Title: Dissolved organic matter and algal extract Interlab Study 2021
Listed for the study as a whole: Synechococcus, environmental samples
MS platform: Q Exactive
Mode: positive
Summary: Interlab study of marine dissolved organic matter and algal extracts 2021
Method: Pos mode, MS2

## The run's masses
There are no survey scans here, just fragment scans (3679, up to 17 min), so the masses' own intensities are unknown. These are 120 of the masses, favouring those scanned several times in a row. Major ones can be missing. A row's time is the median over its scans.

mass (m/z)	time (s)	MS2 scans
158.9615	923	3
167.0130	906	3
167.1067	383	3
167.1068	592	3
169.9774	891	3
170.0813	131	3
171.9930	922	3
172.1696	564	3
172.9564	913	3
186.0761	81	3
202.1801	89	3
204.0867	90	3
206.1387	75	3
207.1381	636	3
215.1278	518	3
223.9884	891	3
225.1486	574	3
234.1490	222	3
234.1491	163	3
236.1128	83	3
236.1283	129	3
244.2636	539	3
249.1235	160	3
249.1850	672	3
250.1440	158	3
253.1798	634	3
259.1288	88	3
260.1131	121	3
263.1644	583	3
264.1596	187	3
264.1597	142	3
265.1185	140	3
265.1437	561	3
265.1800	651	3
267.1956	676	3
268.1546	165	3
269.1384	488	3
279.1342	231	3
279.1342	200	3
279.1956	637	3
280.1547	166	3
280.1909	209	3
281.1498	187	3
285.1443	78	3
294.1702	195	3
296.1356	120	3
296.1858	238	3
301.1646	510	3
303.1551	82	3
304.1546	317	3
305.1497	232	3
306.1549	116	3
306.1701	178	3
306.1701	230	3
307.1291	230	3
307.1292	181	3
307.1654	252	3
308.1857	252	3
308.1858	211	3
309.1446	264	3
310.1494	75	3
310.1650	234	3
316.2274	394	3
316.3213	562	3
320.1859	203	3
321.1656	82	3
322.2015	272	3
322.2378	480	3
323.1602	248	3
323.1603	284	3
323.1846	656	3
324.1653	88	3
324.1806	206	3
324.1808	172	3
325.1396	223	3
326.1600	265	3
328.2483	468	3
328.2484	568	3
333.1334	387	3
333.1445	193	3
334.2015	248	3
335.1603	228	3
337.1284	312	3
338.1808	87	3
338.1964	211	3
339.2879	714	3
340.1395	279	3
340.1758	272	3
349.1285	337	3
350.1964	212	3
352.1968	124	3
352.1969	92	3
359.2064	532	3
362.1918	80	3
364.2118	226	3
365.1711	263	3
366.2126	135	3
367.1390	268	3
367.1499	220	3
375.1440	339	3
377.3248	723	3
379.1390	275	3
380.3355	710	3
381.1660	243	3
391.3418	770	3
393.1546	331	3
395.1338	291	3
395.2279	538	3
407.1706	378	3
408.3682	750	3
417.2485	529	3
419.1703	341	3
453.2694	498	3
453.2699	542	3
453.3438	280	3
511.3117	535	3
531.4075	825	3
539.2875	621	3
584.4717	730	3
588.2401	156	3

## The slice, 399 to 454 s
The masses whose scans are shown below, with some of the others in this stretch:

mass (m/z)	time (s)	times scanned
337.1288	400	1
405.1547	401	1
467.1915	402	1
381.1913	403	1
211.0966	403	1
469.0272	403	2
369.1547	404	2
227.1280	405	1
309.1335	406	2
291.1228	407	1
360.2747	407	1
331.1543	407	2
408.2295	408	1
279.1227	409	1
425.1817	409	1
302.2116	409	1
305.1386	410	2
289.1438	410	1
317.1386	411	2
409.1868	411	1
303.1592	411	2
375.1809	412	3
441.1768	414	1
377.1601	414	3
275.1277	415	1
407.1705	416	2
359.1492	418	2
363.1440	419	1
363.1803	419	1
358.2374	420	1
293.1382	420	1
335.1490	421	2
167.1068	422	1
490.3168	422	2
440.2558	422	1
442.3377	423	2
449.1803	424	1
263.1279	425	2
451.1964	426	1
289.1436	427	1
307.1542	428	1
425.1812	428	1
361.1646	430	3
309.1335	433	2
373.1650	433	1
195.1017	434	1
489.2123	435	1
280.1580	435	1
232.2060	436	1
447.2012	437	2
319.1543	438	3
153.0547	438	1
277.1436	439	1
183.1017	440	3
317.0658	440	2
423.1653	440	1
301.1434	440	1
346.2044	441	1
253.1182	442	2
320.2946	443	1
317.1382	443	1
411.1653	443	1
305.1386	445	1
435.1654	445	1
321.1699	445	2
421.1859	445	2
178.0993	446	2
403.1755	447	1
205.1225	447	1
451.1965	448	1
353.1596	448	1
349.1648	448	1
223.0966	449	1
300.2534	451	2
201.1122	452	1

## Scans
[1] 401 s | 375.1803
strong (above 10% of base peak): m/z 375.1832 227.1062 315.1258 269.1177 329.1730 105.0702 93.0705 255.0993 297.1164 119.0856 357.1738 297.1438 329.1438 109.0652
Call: Ion C21H27O6+, likely [M+H]+ of C21H26O6; structure open.

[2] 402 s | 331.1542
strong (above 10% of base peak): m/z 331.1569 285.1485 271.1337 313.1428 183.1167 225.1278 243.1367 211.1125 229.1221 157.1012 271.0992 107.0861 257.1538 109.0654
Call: Ion formula C19H23O5+; adduct and structure open.

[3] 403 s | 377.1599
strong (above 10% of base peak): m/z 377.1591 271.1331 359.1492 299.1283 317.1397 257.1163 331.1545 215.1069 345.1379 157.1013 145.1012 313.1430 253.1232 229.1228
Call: Ion C20H25O7+, likely [M+H]+ of C20H24O7; structure open.

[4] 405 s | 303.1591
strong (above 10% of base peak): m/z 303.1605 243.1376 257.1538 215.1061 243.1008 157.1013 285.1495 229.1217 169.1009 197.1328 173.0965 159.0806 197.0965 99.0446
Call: Ion formula C18H23O4+; adduct and structure open. Possibly formed in the source.

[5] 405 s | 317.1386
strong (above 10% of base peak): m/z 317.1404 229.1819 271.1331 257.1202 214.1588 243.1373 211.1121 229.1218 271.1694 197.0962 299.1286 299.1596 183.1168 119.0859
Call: Ion formula C18H21O5+; adduct and structure open.

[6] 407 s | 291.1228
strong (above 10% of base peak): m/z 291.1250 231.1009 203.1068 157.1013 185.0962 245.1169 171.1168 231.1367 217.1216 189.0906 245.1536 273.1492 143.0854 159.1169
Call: Ion formula C16H19O5+; adduct and structure open.

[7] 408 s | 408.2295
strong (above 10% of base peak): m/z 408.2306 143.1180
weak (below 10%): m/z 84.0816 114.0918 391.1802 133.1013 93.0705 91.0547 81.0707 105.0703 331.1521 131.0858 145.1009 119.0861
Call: By mass alone: 114.0918 C6H12NO+, 93.0705 C7H9+, 91.0547 C7H7+, 84.0816 C5H10N+, 81.0707 C6H9+. Often a marker: 91.0547 (benzyl or tropylium), 84.0816 (lysine or pipecolate immonium); isomers are possible.

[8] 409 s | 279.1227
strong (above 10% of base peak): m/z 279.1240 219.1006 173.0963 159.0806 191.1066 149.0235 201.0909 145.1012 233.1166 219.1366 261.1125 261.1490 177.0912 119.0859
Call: Ion formula C15H19O5+; adduct and structure open.

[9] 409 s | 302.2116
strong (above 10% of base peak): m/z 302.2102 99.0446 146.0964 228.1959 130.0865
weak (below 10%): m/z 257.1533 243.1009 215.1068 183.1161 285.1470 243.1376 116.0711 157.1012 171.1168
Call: Formula candidates: C19H28NO2+ 0.73. If right, neutral C19H27NO2, [M+H]+. Neutral losses: C2H7N to 257.1533, C3H9N to 243.1376. By mass alone: 157.1012 C12H13+, 146.0964 C10H12N+, 130.0865 C6H12NO2+, 116.0711 C5H10NO2+, 99.0446 C5H7O2+.

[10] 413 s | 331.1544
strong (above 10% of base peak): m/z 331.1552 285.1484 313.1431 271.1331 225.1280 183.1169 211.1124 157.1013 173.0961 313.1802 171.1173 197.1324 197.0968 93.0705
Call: Ion formula C19H23O5+; adduct and structure open.

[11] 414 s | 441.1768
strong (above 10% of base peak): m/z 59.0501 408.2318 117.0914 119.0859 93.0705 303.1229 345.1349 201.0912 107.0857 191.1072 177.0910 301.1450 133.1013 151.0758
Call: Ion C21H29O10+, likely [M+H]+ of C21H28O10; structure open. This scan alone may not settle the call.

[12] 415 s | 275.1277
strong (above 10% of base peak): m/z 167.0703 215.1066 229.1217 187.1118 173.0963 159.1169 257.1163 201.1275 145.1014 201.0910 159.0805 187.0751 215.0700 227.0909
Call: Neutral losses: CH2O2 to 229.1217, C2H4O2 to 215.1066, C2H2O3 to 201.1275. By mass alone: 159.1169 C12H15+, 145.1014 C11H13+.

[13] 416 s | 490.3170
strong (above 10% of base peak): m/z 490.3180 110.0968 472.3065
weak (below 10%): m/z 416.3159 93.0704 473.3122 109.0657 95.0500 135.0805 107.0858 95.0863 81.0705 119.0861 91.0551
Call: Ion formula C28H44NO6+; adduct and structure open.

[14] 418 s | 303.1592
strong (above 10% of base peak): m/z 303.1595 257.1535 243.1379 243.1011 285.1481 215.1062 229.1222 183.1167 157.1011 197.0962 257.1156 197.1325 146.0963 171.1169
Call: Ion formula C18H23O4+; adduct and structure open.

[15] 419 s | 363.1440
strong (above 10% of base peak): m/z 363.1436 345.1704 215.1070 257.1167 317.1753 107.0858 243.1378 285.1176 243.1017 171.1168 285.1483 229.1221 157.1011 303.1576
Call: Ion C19H23O7+, likely [M+H]+ of C19H22O7; structure open.
Structure candidates for C19H22O7 [M+H]+, most likely first:
Nagilactone C, CC(C)c1oc(=O)cc2c1C(O)C1OC(=O)C3(C)C(O)C4OC4C2(C)C13 0.14
CC1C(=O)OC2CC34C5OC(=O)C3(OC3OC(=O)C(C)C34C(C)C5C)C21 0.04
not listed 0.82

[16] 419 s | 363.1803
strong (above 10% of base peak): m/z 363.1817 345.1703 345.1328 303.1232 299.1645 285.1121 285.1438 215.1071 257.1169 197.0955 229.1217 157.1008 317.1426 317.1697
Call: Ion C20H27O6+, likely [M+H]+ of C20H26O6; structure open.

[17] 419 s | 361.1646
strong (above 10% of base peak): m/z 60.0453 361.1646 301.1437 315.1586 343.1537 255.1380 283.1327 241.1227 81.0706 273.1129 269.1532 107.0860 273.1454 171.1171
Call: Ion C20H25O6+, likely [M+H]+ of C20H24O6; structure open.

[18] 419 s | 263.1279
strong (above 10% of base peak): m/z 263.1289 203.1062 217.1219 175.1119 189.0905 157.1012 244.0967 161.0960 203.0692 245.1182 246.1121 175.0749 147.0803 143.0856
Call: Ion formula C15H19O4+; adduct and structure open.

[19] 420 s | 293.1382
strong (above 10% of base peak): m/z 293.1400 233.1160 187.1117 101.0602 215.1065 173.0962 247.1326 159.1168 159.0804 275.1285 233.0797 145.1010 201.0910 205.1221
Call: Ion formula C16H21O5+; adduct and structure open.

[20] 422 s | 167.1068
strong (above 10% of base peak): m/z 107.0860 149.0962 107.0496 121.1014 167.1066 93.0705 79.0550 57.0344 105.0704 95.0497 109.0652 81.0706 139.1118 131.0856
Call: Ion C10H15O2+, likely [M+H]+ of C10H14O2; structure open.

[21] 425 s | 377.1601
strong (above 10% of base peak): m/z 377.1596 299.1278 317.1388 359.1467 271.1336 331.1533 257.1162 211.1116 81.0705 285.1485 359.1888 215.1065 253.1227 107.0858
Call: Ion formula C20H25O7+; adduct and structure open.

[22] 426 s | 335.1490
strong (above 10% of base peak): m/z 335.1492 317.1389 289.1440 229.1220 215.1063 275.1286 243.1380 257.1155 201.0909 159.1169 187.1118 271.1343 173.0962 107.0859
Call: Ion formula C18H23O6+; adduct and structure open.

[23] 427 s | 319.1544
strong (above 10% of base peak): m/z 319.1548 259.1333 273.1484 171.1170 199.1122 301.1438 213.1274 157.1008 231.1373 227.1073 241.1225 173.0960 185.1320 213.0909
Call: Ion C18H23O5+, likely [M+H]+ of C18H22O5; structure open.

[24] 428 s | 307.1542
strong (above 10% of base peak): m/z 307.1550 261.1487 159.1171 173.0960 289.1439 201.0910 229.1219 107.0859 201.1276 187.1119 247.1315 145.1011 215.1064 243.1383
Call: Ion C17H23O5+, likely [M+H]+ of C17H22O5; structure open.

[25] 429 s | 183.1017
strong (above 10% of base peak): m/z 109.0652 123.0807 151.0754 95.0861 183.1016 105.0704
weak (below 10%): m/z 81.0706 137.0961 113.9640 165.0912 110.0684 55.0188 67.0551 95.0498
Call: Ion formula C10H15O3+; adduct and structure open.

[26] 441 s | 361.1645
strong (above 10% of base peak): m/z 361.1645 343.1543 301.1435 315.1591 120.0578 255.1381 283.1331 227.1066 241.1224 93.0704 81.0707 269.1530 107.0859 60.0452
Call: Ion C20H25O6+, likely [M+H]+ of C20H24O6; structure open.

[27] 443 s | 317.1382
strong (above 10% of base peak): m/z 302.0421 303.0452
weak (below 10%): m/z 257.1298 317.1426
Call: Ion formula probably C18H21O5+. Possibly formed in the source.

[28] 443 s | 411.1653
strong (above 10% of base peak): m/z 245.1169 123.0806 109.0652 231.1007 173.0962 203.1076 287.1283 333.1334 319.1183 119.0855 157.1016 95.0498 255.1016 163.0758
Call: Ion C20H27O9+, likely [M+H]+ of C20H26O9; structure open.

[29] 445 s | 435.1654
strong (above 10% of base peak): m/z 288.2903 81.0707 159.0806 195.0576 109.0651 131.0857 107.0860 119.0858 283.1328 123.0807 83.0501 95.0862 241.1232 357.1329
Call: Ion C22H27O9+, likely [M+H]+ of C22H26O9; structure open.

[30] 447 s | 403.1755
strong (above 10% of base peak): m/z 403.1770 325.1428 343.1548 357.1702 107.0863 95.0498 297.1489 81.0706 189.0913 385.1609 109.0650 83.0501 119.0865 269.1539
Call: Ion C22H27O7+, likely [M+H]+ of C22H26O7; structure open.

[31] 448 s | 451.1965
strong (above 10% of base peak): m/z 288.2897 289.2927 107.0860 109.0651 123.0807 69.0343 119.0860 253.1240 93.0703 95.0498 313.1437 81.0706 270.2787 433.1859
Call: Ion C23H31O9+, likely [M+H]+ of C23H30O9; structure open.

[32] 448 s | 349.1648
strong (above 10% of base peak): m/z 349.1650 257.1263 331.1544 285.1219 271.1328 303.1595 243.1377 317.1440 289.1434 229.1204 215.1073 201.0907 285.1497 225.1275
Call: Ion C19H25O6+, likely [M+H]+ of C19H24O6; structure open.

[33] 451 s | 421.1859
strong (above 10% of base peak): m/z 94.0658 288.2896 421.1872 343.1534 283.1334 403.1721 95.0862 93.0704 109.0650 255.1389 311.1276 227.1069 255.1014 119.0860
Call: Ion C22H29O8+, likely [M+H]+ of C22H28O8; structure open.

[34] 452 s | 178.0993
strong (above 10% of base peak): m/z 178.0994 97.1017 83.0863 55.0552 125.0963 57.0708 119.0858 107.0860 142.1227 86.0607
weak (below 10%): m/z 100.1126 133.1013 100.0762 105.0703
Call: Ion C8H17ClNO+, likely [M+H]+ of C8H16ClNO; structure open.
Structure candidates for C8H16ClNO [M+H]+, most likely first:
8-chlorooctanamide, NC(=O)CCCCCCCCl 0.34
3-chlorooctanamide, CCCCCC(Cl)CC(N)=O 0.06
not listed 0.60

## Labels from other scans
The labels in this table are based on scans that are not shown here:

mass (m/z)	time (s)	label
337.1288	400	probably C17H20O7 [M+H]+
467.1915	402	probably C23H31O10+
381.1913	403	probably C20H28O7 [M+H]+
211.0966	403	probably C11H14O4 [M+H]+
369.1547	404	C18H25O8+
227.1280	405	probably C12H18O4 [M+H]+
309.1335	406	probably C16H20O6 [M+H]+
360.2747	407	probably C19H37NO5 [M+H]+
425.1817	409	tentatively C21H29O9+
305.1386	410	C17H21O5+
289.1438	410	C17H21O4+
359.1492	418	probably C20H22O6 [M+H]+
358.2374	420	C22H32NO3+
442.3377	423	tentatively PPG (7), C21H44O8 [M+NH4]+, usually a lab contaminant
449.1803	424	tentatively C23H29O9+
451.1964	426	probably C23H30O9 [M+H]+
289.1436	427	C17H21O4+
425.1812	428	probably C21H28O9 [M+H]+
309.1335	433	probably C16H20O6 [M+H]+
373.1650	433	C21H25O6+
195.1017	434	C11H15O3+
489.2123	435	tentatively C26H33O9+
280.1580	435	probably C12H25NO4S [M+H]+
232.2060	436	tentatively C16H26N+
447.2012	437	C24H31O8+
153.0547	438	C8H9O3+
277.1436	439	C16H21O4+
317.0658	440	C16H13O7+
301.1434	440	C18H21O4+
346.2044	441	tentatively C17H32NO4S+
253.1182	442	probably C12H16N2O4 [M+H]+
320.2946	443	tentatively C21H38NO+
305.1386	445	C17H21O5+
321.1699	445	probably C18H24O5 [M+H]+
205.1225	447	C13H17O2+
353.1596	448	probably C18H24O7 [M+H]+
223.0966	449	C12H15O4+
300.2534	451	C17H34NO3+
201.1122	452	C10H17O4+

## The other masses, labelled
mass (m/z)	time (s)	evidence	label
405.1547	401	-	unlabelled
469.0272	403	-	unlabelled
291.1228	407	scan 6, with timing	probably [M+H-H2O]+ of the molecule that gives 309.1335 (C16H20O6)
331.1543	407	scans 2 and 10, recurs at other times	C19H23O5+ (perhaps background, or a peak's tail)
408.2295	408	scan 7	unlabelled
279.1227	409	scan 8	C15H19O5+
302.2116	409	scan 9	unlabelled
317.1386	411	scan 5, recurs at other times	C18H21O5+ (perhaps background, or a peak's tail)
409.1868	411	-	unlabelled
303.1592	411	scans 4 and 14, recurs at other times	C18H23O4+ (perhaps background, or a peak's tail)
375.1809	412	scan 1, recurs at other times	probably C21H26O6 [M+H]+ (perhaps background, or a peak's tail)
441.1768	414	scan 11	probably C21H28O10 [M+H]+
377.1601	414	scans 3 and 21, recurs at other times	probably C20H24O7 [M+H]+ (perhaps background, or a peak's tail)
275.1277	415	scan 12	unlabelled
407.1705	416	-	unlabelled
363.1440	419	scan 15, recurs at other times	probably C19H22O7 [M+H]+ (perhaps background, or a peak's tail)
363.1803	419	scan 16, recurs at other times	probably C20H26O6 [M+H]+ (perhaps background, or a peak's tail)
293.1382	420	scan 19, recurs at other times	C16H21O5+ (perhaps background, or a peak's tail)
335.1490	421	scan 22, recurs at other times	C18H23O6+ (perhaps background, or a peak's tail)
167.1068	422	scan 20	probably C10H14O2 [M+H]+
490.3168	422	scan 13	C28H44NO6+
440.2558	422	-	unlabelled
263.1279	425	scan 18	C15H19O4+
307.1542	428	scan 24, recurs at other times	probably C17H22O5 [M+H]+ (perhaps background, or a peak's tail)
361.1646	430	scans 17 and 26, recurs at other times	probably C20H24O6 [M+H]+ (perhaps background, or a peak's tail)
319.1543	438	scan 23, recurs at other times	probably C18H22O5 [M+H]+ (perhaps background, or a peak's tail)
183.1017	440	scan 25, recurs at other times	C10H15O3+ (perhaps background, or a peak's tail)
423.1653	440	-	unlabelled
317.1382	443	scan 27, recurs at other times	tentatively C18H21O5+ (perhaps background, or a peak's tail)
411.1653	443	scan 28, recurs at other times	probably C20H26O9 [M+H]+ (perhaps background, or a peak's tail)
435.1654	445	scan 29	probably C22H26O9 [M+H]+
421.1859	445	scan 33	probably C22H28O8 [M+H]+
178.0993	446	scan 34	probably C8H16ClNO [M+H]+
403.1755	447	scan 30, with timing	probably [M+H-H2O]+ of the molecule that gives 421.1859 (C22H28O8)
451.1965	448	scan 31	probably C23H30O9 [M+H]+
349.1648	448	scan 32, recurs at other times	probably C19H24O6 [M+H]+ (perhaps background, or a peak's tail)

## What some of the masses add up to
- At 406 s, 2 masses probably come from one molecule, C16H20O6: 309.1335 [M+H]+ and 291.1228 [M+H-H2O]+.
- At 445 s, 2 masses probably come from one molecule, C22H28O8: 421.1859 [M+H]+ and 403.1755 [M+H-H2O]+.